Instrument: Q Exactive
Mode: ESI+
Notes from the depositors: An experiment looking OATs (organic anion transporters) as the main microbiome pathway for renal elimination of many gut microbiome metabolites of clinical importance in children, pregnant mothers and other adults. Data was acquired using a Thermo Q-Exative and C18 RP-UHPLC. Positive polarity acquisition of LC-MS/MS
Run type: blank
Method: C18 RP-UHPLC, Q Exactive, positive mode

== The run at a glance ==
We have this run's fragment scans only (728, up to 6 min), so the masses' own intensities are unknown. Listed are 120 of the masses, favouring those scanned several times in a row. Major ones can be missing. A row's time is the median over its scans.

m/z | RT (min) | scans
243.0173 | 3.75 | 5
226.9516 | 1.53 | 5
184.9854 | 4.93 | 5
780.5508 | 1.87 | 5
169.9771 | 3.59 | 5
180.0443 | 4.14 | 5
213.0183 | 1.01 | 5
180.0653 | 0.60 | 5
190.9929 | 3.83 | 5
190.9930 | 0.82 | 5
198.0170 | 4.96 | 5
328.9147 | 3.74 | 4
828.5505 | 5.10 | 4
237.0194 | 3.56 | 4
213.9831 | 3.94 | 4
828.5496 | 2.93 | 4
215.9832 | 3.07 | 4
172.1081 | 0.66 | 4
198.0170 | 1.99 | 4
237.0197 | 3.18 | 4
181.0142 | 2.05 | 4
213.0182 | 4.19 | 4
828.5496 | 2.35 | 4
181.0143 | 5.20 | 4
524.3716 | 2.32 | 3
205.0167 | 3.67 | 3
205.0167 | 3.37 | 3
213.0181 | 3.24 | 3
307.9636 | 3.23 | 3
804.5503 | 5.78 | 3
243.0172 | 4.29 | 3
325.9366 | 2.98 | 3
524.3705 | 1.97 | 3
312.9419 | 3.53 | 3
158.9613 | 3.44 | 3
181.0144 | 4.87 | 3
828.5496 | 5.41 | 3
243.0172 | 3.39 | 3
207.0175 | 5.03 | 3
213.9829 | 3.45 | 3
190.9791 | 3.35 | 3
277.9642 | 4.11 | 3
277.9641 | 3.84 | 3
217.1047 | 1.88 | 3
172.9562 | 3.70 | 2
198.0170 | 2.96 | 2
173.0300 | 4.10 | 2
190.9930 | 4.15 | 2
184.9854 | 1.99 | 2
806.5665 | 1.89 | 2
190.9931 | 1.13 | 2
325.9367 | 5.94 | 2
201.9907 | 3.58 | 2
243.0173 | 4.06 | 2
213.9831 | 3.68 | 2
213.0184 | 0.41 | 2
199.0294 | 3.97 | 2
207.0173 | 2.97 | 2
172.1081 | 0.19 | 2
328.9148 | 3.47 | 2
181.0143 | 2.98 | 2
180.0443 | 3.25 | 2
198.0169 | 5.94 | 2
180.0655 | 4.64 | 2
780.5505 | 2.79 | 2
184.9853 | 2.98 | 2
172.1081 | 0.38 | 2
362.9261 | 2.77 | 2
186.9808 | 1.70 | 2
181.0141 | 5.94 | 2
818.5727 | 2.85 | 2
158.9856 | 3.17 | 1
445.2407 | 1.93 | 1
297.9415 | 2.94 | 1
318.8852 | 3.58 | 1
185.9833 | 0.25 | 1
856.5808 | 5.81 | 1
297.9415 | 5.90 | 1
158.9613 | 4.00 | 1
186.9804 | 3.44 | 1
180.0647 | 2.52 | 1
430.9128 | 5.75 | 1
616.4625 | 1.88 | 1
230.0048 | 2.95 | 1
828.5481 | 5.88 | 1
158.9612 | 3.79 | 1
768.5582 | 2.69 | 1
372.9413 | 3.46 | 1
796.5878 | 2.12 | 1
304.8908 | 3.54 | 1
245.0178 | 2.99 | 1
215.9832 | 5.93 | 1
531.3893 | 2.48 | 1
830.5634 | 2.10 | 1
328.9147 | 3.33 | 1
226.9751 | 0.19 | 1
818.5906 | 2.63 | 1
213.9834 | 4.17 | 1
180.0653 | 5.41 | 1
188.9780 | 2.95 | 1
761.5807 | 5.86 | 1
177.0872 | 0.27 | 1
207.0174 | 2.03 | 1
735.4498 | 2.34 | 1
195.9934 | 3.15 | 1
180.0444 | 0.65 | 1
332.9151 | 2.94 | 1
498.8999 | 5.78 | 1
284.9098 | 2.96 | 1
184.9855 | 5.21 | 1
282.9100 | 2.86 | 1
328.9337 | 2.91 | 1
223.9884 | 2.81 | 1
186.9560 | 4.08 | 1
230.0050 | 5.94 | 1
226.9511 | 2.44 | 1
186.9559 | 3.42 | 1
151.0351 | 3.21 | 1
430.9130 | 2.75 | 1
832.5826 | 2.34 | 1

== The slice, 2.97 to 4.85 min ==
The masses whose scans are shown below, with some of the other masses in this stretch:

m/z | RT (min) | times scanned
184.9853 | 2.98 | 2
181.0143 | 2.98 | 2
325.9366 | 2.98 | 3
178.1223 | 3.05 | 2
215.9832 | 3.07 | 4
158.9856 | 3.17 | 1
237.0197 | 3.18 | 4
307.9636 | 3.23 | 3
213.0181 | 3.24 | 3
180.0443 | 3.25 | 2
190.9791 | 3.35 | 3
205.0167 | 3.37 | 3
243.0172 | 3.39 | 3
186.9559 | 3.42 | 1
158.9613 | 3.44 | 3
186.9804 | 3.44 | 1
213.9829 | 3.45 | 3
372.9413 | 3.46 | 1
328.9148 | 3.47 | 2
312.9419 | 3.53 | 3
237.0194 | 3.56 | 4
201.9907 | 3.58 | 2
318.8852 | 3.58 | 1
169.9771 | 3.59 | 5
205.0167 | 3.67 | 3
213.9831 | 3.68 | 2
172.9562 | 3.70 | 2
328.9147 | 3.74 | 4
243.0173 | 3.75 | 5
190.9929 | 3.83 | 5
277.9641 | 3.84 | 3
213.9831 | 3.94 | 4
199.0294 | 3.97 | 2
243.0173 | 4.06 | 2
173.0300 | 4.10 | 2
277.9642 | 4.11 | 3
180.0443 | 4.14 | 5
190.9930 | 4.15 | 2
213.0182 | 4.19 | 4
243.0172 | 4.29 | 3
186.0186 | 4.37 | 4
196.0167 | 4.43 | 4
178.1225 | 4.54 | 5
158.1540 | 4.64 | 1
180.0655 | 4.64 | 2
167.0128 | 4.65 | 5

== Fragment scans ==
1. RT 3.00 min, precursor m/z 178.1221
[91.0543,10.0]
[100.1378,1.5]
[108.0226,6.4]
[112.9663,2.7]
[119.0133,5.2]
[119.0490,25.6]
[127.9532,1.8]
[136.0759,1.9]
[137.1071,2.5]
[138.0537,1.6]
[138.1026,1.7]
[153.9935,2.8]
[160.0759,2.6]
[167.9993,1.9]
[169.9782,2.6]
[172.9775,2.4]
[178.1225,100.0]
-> The ion is C11H16NO+.
Peak formulas, by exact mass:
  91.0543 C7H7+ (loss of C4H9NO)
  119.0490 C8H7O+ (loss of C3H9N)
  136.0759 C8H10NO+ (loss of C3H6)
  178.1225 C11H16NO+ (precursor)

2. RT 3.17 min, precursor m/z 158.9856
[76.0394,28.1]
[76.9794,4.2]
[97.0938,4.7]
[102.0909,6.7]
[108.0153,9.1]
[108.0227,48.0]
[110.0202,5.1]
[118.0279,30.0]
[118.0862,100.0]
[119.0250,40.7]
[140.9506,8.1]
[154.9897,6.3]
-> Formula: undetermined. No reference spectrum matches.

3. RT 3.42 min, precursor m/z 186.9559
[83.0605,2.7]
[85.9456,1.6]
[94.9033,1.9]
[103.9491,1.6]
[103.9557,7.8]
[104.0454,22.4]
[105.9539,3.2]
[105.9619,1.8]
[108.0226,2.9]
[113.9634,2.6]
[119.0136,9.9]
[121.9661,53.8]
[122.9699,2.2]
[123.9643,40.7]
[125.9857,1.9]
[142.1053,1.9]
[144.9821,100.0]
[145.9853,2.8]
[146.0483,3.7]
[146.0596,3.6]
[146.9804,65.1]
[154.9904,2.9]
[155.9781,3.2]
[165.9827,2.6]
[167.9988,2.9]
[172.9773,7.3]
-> Likely inorganic or metal-containing ion.

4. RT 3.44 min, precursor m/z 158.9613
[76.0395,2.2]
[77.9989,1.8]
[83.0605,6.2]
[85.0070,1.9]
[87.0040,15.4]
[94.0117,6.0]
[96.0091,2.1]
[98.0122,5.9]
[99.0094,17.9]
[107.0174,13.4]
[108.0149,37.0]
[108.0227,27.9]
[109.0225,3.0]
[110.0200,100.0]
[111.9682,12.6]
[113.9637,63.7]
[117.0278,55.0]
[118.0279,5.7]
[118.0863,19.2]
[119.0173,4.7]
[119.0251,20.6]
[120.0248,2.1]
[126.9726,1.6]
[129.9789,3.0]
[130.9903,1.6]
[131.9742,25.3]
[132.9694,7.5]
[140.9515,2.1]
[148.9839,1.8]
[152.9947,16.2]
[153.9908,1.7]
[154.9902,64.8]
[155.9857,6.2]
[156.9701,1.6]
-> Formula: undetermined. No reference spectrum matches.

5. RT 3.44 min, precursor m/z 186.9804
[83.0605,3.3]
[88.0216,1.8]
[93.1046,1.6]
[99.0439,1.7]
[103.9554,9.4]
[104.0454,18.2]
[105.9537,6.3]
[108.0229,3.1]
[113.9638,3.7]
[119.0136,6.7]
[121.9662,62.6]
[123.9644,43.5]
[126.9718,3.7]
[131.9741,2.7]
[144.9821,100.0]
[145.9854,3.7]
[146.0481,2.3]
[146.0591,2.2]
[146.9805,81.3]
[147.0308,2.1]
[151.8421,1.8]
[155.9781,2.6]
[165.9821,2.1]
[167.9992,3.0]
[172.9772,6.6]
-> Likely inorganic or metal-containing ion.

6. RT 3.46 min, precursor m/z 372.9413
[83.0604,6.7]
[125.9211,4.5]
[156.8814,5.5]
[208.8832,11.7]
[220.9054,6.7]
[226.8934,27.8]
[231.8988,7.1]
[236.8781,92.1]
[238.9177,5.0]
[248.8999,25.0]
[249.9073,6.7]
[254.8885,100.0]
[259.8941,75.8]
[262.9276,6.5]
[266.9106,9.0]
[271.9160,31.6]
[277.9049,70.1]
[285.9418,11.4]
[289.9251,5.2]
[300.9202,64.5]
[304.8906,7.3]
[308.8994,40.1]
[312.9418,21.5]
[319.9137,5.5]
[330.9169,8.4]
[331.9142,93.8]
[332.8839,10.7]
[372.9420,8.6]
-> Likely inorganic or metal-containing ion.

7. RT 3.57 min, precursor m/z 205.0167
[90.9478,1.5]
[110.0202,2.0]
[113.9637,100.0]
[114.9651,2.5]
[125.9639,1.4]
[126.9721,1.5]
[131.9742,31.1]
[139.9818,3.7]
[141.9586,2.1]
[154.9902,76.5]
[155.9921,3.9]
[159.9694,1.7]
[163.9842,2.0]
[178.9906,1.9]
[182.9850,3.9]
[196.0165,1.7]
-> Likely iron adduct ion: FeC7H9N4+.

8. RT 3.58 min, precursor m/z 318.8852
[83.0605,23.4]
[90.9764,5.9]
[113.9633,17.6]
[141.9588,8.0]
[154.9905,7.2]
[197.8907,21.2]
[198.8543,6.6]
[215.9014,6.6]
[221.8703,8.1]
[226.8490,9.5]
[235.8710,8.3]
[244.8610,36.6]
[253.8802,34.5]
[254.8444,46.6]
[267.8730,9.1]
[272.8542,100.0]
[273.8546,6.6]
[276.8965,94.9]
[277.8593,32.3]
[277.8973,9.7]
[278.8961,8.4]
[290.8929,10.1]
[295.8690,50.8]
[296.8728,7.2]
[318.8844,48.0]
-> Likely inorganic or metal-containing ion.

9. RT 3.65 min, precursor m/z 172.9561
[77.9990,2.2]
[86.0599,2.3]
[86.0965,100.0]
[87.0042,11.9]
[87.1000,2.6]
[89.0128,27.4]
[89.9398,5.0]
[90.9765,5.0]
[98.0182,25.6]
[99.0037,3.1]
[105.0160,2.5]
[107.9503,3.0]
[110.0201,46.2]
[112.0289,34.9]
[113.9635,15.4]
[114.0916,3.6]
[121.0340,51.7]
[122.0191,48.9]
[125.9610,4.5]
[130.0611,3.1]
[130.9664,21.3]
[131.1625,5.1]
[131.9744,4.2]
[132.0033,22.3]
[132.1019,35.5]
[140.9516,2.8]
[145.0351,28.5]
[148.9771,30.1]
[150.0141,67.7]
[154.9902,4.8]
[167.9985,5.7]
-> Formula: undetermined. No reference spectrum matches.

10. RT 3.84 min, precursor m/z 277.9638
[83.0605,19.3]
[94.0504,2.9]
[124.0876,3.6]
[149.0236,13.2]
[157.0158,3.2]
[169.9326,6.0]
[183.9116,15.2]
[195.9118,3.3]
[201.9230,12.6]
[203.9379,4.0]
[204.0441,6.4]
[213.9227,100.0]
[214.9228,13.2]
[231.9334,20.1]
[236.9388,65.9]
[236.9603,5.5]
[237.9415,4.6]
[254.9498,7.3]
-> Likely inorganic or metal-containing ion.

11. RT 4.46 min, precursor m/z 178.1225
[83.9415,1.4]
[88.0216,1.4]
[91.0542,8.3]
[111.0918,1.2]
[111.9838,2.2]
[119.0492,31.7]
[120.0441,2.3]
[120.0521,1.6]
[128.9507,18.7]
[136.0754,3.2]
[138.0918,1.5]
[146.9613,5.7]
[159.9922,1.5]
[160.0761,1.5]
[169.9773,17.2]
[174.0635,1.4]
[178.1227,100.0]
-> The ion is C11H16NO+.
Ranked candidates for C11H16NO [M]+:
  (2-formylphenyl)methyl-trimethylazanium, C[N+](C)(C)Cc1ccccc1C=O (24%)
  trimethyl(phenacyl)azanium, C[N+](C)(C)CC(=O)c1ccccc1 (14%)
  (3-formylphenyl)methyl-trimethylazanium, C[N+](C)(C)Cc1cccc(C=O)c1 (10%)
  (4-formylphenyl)methyl-trimethylazanium, C[N+](C)(C)Cc1ccc(C=O)cc1 (6%)
  none of these (46%)
Peak formulas, by exact mass:
  91.0542 C7H7+ (loss of C4H9NO)
  119.0492 C8H7O+ (loss of C3H9N)
  120.0441 C7H6NO+ (loss of C4H10)
  136.0754 C8H10NO+ (loss of C3H6)
  138.0918 C8H12NO+ (loss of C3H4)
  178.1227 C11H16NO+ (precursor)

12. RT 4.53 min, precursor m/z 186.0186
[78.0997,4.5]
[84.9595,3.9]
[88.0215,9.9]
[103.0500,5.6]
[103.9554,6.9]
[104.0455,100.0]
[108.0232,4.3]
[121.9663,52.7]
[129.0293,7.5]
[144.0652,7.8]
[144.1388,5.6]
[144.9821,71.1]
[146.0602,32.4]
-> Formula: undetermined. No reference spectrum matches.

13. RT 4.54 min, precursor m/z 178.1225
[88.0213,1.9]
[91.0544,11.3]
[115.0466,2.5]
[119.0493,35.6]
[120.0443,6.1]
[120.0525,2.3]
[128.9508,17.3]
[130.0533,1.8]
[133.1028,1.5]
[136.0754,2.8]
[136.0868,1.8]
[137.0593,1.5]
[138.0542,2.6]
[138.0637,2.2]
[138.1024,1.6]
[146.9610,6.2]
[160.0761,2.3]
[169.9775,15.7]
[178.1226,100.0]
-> The ion is C11H16NO+. A better scan would help confirm this.
Peak formulas, by exact mass:
  91.0544 C7H7+ (loss of C4H9NO)
  119.0493 C8H7O+ (loss of C3H9N)
  120.0443 C7H6NO+ (loss of C4H10)
  136.0754 C8H10NO+ (loss of C3H6)
  178.1226 C11H16NO+ (precursor)

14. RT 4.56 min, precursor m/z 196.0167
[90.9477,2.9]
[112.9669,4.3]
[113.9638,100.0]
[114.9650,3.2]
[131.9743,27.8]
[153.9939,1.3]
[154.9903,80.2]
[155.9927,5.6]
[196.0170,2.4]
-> Likely inorganic or metal-containing ion.

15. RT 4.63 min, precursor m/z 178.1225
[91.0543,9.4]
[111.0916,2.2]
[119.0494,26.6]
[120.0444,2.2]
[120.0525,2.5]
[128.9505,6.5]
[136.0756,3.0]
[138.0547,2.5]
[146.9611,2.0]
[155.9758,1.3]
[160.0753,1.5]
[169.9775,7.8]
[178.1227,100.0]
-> The ion is C11H16NO+.
Ranked candidates for C11H16NO [M]+:
  (2-formylphenyl)methyl-trimethylazanium, C[N+](C)(C)Cc1ccccc1C=O (24%)
  trimethyl(phenacyl)azanium, C[N+](C)(C)CC(=O)c1ccccc1 (14%)
  (3-formylphenyl)methyl-trimethylazanium, C[N+](C)(C)Cc1cccc(C=O)c1 (10%)
  (4-formylphenyl)methyl-trimethylazanium, C[N+](C)(C)Cc1ccc(C=O)cc1 (6%)
  none of these (46%)
Peak formulas, by exact mass:
  91.0543 C7H7+ (loss of C4H9NO)
  119.0494 C8H7O+ (loss of C3H9N)
  120.0444 C7H6NO+ (loss of C4H10)
  136.0756 C8H10NO+ (loss of C3H6)
  178.1227 C11H16NO+ (precursor)

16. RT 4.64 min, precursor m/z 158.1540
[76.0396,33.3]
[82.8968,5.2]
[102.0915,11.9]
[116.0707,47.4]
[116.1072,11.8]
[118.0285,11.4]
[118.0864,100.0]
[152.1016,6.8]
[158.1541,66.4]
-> C9H20NO+; most likely C9H19NO as [M+H]+. No structure assigned. Some main peaks are unassigned, so the spectrum may be mixed.

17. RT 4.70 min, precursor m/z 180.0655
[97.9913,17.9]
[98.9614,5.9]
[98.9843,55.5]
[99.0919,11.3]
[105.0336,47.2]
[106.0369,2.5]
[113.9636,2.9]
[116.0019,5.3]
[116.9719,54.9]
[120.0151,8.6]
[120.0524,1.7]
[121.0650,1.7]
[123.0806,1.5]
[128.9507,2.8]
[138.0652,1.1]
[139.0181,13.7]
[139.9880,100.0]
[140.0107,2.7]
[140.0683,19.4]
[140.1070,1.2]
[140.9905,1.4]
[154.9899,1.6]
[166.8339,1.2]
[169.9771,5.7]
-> The ion is C9H10NO3+. Some main peaks are unassigned, so the spectrum may be mixed.

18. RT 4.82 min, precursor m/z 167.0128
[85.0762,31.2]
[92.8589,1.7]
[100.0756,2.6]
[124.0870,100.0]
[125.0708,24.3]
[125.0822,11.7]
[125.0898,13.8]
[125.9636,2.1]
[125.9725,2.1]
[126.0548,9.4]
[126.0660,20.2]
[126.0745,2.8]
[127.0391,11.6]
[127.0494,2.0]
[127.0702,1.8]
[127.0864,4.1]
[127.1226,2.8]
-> Formula: undetermined. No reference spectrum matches.

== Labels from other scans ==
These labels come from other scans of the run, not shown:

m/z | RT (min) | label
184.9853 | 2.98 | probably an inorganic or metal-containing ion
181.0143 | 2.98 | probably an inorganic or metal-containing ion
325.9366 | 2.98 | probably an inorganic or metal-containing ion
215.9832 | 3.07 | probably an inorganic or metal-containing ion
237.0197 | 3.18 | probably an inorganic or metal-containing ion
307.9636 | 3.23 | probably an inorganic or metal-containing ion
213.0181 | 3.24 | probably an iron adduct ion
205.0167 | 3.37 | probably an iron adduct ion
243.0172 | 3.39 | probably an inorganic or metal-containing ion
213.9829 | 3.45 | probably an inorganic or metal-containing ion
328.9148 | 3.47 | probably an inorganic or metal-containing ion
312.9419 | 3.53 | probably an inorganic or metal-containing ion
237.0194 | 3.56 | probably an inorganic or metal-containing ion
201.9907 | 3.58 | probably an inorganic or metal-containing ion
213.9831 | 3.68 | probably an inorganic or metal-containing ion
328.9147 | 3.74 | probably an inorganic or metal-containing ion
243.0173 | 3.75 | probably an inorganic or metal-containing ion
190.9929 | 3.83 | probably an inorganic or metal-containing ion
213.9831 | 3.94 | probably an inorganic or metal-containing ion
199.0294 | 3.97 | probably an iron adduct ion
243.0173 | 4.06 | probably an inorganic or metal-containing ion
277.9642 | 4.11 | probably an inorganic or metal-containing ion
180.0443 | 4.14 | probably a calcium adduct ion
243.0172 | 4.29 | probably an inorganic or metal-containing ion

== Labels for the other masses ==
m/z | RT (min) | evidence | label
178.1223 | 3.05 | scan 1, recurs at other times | C11H16NO+ (perhaps background, or a peak's tail)
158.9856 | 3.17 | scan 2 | unassigned
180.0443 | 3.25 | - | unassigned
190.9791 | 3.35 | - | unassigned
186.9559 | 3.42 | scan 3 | probably an inorganic or metal-containing ion
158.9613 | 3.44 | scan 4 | unassigned
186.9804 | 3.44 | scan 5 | probably an inorganic or metal-containing ion
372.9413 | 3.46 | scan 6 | probably an inorganic or metal-containing ion
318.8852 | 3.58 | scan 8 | probably an inorganic or metal-containing ion
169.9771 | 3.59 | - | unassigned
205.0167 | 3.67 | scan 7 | probably an iron adduct ion
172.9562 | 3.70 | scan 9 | unassigned
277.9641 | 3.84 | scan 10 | probably an inorganic or metal-containing ion
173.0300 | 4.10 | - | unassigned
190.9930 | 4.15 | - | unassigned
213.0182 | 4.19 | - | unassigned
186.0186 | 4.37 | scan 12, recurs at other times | unassigned (perhaps background, or a peak's tail)
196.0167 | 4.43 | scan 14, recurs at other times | probably an inorganic or metal-containing ion (perhaps background, or a peak's tail)
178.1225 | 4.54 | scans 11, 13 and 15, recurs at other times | C11H16NO+ (perhaps background, or a peak's tail)
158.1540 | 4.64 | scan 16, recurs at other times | probably C9H19NO [M+H]+ (the spectrum may be mixed) (perhaps background, or a peak's tail)
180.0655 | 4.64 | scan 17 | probably C9H10NO3+ (the spectrum may be mixed)
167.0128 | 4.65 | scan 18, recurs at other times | unassigned (perhaps background, or a peak's tail)